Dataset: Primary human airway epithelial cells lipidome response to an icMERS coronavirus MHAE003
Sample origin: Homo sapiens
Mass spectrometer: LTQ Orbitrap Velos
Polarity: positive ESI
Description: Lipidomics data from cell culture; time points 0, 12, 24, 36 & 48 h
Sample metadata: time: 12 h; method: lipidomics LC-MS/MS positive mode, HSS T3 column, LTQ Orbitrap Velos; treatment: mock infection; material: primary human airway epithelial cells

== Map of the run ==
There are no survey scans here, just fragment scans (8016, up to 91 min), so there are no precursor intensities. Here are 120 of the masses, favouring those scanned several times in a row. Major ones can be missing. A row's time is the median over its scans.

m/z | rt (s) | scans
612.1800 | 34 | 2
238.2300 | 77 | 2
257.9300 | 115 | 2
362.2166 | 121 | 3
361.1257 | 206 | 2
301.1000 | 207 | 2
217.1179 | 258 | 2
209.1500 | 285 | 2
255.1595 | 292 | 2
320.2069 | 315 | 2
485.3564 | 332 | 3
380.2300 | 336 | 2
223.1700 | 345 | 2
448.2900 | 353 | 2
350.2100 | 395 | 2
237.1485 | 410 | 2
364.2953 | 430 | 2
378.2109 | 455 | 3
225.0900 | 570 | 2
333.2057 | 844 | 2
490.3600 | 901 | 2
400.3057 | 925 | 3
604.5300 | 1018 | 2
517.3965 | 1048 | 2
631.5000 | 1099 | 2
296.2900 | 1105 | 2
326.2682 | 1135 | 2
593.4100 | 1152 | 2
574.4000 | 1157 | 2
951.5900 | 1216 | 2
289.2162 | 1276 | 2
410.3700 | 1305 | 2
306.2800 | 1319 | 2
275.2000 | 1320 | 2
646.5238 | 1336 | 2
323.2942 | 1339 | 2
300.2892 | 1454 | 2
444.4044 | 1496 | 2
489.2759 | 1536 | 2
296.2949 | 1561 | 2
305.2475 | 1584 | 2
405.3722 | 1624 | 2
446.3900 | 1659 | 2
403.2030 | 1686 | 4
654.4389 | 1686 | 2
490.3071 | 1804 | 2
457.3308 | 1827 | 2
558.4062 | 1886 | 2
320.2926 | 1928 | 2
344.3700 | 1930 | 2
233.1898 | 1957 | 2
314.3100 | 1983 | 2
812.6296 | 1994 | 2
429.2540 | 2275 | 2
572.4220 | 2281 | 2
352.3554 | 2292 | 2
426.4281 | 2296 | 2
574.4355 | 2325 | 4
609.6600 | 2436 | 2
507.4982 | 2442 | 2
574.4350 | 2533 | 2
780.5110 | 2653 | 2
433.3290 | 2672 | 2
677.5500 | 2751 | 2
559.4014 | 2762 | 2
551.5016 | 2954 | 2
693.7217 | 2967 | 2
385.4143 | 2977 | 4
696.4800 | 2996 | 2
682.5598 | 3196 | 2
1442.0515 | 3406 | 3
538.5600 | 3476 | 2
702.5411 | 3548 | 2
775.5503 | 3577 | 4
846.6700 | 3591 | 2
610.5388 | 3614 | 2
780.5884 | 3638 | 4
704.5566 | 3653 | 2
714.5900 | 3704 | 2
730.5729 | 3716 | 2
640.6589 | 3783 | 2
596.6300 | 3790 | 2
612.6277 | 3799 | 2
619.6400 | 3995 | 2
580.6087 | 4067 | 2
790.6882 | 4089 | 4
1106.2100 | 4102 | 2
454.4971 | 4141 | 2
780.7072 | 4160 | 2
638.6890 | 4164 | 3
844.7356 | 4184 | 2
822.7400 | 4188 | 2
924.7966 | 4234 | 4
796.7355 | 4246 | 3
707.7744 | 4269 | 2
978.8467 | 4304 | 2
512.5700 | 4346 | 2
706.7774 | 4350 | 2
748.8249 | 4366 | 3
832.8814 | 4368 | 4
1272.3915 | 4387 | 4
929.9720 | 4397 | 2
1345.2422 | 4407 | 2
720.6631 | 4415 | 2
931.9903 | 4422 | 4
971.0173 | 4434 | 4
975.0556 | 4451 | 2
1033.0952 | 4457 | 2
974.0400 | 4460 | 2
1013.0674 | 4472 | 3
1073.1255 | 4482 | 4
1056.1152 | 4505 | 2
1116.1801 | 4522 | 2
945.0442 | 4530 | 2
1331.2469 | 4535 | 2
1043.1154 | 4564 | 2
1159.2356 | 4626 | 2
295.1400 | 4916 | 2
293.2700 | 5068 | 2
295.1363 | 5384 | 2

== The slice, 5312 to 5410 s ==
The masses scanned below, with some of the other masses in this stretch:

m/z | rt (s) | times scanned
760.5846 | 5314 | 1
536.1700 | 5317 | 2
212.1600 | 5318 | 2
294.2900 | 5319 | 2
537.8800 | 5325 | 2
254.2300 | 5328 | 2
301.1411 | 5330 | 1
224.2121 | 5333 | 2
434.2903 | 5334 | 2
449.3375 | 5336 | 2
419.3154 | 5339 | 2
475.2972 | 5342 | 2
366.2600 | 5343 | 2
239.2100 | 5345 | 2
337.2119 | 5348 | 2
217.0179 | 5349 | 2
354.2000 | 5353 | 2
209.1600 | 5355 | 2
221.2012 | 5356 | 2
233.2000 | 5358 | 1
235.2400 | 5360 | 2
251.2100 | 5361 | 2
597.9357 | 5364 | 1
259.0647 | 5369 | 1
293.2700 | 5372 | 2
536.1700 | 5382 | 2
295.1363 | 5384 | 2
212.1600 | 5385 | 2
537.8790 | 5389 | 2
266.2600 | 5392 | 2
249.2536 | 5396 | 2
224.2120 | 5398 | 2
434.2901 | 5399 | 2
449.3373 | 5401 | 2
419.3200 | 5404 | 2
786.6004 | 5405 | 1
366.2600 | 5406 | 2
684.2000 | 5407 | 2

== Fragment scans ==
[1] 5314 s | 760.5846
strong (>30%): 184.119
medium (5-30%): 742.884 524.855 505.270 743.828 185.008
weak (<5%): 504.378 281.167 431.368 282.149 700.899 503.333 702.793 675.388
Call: Ion formula C42H83NO8P+; adduct and structure open. A better scan would help confirm this. Some main peaks are unassigned, so the spectrum may be mixed.

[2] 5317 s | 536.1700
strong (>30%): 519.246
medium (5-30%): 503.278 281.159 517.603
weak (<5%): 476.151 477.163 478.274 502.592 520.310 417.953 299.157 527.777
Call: Likely siloxane background ion. A better scan would help confirm this.

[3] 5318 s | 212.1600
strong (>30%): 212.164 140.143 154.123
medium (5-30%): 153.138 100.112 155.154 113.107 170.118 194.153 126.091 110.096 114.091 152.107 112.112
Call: No annotation.

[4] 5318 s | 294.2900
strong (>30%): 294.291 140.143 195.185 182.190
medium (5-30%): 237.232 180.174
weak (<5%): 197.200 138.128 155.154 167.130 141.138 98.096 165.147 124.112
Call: Likely formula C18H35N3 ([M+H]+, ion C18H36N3+).
Peaks:
  140.143 = C9H18N+ loss of C9H18N2
  180.174 = C12H22N+ loss of C6H14N2
  182.190 = C12H24N+ loss of C6H12N2
  195.185 = C12H23N2+ loss of C6H13N
  197.200 = C12H25N2+ loss of C6H11N
  237.232 = C15H29N2+ loss of C3H7N
  294.291 = C18H36N3+ precursor

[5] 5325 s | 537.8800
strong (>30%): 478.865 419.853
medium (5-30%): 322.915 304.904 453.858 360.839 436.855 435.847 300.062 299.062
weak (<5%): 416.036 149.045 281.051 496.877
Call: Likely inorganic or metal-containing ion.

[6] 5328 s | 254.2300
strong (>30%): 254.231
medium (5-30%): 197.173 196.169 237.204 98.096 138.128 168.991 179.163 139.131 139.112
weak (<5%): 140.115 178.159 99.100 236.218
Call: Mass differences fit NH3 to 237.204.

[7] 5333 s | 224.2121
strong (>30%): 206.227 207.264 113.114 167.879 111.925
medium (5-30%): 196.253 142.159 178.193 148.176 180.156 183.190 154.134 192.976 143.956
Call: Ion formula C13H26N3+; adduct and structure open. A better scan would help confirm this. Some main peaks are unassigned, so the spectrum may be mixed.

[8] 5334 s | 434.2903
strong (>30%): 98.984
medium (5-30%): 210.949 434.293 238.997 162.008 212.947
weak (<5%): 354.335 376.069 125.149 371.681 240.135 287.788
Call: Best ion formula, uncertain: C25H40NO5+. A better scan would help confirm this. Some main peaks are unassigned, so the spectrum may be mixed.

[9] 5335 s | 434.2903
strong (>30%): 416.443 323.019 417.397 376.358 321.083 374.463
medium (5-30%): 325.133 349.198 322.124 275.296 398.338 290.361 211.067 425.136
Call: Best ion formula, uncertain: C25H40NO5+. A better scan would help confirm this. Some main peaks are unassigned, so the spectrum may be mixed.

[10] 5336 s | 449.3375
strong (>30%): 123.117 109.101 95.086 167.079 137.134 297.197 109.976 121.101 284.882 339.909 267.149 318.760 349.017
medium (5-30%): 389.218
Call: Small ions: 123.117 C9H15+, 121.101 C9H13+, 109.101 C8H13+, 95.086 C7H11+.

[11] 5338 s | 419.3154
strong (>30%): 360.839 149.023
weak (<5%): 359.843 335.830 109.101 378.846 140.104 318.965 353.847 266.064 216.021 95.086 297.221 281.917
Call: Best ion formula, uncertain: C26H43O4+. A better scan would help confirm this. Some main peaks are unassigned, so the spectrum may be mixed.

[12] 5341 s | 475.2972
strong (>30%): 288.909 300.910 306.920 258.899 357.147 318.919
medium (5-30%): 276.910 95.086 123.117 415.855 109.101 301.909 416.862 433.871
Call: Small ions: 123.117 C9H15+, 109.101 C8H13+, 95.086 C7H11+.

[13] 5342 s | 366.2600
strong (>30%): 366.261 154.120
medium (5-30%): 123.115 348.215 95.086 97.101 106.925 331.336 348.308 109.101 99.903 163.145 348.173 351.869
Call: Small ions: 109.101 C8H13+, 97.101 C7H13+, 95.086 C7H11+.

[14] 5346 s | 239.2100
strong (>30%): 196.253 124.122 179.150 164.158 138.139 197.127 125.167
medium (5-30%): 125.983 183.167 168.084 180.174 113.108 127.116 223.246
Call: Ion formula C14H27N2O+; adduct and structure open. A better scan would help confirm this. Some main peaks are unassigned, so the spectrum may be mixed.

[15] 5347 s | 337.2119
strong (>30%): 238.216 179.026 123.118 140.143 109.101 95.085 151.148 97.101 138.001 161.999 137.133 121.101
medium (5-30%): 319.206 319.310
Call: Best ion formula, uncertain: C18H29N2O4+.
Peaks:
  95.085 = C7H11+
  97.101 = C7H13+
  109.101 = C8H13+
  121.101 = C9H13+
  123.118 = C9H15+
  137.133 = C10H17+
  140.143 = C9H18N+ loss of C9H11NO4
  151.148 = C11H19+ loss of C7H10N2O4
  238.216 = C15H28NO+ loss of C3HNO3

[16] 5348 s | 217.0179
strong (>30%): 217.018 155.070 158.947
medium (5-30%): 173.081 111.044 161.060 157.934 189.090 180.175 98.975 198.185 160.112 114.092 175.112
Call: No annotation.

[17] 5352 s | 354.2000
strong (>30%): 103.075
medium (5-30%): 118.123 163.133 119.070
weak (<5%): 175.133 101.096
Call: Small ions: 163.133 C8H19O3+, 119.070 C5H11O3+, 118.123 C6H16NO+. Candidate ion formulas, none certain: C17H28N3O5+ 0.21.

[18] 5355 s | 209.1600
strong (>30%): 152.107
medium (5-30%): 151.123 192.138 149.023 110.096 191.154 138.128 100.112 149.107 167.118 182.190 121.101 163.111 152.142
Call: Unknown.

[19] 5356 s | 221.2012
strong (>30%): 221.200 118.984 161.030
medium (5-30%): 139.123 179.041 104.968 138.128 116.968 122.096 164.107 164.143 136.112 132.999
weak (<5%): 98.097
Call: Small ions: 164.143 C11H18N+, 139.123 C8H15N2+, 138.128 C9H16N+, 136.112 C9H14N+, 122.096 C8H12N+.

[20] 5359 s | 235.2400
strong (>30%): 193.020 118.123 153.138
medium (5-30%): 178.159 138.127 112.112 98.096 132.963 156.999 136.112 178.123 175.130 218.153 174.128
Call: Possibly a dimer of the ion at 118.123. Small ions: 118.123 C6H16NO+.

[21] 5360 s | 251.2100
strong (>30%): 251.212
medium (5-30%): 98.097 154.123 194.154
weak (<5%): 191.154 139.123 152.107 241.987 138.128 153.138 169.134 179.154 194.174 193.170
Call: Candidate ion formulas, none certain: C15H27N2O+ 0.69. If right, neutral C15H26N2O, [M+H]+. If C15H27N2O+: fragments: 194.154 C12H20NO+, 193.170 C12H21N2+, 191.154 C12H19N2+, 179.154 C11H19N2+, 169.134 C9H17N2O+, 154.123 C9H16NO+, 153.138 C9H17N2+, 152.107 C9H14NO+, 139.123 C8H15N2+, 138.128 C9H16N+, 98.097 C6H12N+.

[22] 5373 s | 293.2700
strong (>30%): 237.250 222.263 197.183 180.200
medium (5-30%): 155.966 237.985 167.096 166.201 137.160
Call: Ion formula C17H33N4+; adduct and structure open. A better scan would help confirm this. Some main peaks are unassigned, so the spectrum may be mixed.

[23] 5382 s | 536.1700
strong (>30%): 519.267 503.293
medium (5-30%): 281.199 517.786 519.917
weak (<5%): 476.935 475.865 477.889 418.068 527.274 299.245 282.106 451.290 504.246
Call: Likely siloxane background ion. A better scan would help confirm this.

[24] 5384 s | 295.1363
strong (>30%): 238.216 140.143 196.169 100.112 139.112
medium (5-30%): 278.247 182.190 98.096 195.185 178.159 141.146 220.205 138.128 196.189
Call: Small ions: 100.112 C6H14N+, 98.096 C6H12N+.

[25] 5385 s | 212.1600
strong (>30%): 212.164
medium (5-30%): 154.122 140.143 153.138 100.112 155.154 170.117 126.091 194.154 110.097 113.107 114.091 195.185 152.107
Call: Unknown.

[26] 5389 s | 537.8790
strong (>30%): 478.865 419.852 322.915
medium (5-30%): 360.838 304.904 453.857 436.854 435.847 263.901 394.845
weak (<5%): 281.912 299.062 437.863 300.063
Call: Likely inorganic or metal-containing ion.

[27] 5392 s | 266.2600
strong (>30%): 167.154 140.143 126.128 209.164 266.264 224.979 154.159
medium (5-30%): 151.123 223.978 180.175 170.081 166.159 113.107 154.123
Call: Small ions: 167.154 C10H19N2+, 166.159 C11H20N+, 154.159 C10H20N+, 151.123 C9H15N2+, 140.143 C9H18N+, 126.128 C8H16N+, 113.107 C6H13N2+.

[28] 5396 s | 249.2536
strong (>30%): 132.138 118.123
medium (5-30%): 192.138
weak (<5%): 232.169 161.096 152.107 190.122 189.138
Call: Small ions: 132.138 C7H18NO+, 118.123 C6H16NO+.

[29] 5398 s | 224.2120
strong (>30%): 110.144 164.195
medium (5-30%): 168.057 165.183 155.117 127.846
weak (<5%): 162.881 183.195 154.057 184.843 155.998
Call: Ion formula C13H26N3+; adduct and structure open. A better scan would help confirm this. Some main peaks are unassigned, so the spectrum may be mixed.

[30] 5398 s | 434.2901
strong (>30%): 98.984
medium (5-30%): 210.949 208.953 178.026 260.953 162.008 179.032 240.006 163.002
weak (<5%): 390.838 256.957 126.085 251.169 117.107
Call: Best ion formula, uncertain: C25H40NO5+. A better scan would help confirm this. Some main peaks are unassigned, so the spectrum may be mixed.

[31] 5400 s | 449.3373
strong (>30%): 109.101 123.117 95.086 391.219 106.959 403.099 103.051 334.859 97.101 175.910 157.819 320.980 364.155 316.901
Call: Best ion formula, uncertain: C26H45N2O4+. A better scan would help confirm this.

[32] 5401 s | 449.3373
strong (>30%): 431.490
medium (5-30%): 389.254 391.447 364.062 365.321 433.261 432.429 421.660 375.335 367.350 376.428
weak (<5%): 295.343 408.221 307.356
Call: Best ion formula, uncertain: C26H45N2O4+. A better scan would help confirm this.

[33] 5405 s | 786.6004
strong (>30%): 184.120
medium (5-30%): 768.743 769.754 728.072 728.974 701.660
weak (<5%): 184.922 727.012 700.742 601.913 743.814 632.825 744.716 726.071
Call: Best ion formula, uncertain: C44H85NO8P+. Some main peaks are unassigned, so the spectrum may be mixed.

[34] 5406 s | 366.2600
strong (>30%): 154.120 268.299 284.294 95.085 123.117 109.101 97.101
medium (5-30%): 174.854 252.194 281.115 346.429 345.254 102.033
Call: Small ions: 123.117 C9H15+, 109.101 C8H13+, 97.101 C7H13+, 95.085 C7H11+.

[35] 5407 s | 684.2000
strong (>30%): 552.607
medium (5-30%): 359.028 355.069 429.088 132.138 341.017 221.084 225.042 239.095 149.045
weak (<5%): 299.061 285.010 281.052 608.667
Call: Likely siloxane background ion.

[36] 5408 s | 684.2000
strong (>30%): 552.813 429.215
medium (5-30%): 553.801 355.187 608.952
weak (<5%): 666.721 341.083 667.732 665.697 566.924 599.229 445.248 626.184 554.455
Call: Likely siloxane background ion. A better scan would help confirm this.

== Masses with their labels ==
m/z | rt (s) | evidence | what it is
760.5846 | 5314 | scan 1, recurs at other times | probably C42H83NO8P+ (the spectrum may be mixed) (perhaps background, or a peak's tail)
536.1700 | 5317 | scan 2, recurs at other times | probably a siloxane background ion (perhaps background, or a peak's tail)
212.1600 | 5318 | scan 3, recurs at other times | unknown (perhaps background, or a peak's tail)
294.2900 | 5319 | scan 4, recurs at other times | probably C18H35N3 [M+H]+ (perhaps background, or a peak's tail)
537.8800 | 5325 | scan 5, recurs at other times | probably an inorganic or metal-containing ion (perhaps background, or a peak's tail)
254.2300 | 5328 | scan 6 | unknown
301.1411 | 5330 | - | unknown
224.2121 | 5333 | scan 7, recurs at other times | probably C13H26N3+ (the spectrum may be mixed) (perhaps background, or a peak's tail)
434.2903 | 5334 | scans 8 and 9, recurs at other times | tentatively C25H40NO5+ (the spectrum may be mixed) (perhaps background, or a peak's tail)
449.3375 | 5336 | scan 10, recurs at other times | unknown (perhaps background, or a peak's tail)
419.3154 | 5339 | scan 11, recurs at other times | tentatively C26H43O4+ (the spectrum may be mixed) (perhaps background, or a peak's tail)
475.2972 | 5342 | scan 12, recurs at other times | unknown (perhaps background, or a peak's tail)
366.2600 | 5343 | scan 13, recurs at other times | unknown (perhaps background, or a peak's tail)
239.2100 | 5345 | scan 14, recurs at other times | probably C14H27N2O+ (the spectrum may be mixed) (perhaps background, or a peak's tail)
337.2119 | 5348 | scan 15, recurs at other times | tentatively C18H29N2O4+ (perhaps background, or a peak's tail)
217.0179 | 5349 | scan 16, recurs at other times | unknown (perhaps background, or a peak's tail)
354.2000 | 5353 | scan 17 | unknown
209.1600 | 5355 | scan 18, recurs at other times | unknown (perhaps background, or a peak's tail)
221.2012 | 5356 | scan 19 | unknown
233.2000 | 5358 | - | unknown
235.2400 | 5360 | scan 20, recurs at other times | unknown (perhaps background, or a peak's tail)
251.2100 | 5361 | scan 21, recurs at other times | unknown (perhaps background, or a peak's tail)
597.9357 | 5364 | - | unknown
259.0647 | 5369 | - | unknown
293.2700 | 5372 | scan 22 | probably C17H33N4+ (the spectrum may be mixed)
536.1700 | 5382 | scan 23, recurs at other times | probably a siloxane background ion (perhaps background, or a peak's tail)
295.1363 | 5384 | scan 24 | unknown
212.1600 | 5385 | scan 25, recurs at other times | unknown (perhaps background, or a peak's tail)
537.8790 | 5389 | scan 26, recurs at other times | probably an inorganic or metal-containing ion (perhaps background, or a peak's tail)
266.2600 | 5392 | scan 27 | unknown
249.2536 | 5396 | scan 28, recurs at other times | unknown (perhaps background, or a peak's tail)
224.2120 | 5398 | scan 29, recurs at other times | probably C13H26N3+ (the spectrum may be mixed) (perhaps background, or a peak's tail)
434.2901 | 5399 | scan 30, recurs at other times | tentatively C25H40NO5+ (the spectrum may be mixed) (perhaps background, or a peak's tail)
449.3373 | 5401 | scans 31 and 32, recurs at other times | tentatively C26H45N2O4+ (perhaps background, or a peak's tail)
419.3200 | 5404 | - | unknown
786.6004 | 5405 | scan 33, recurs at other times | tentatively C44H85NO8P+ (the spectrum may be mixed) (perhaps background, or a peak's tail)
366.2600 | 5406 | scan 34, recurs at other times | unknown (perhaps background, or a peak's tail)
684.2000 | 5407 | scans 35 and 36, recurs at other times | probably a siloxane background ion (perhaps background, or a peak's tail)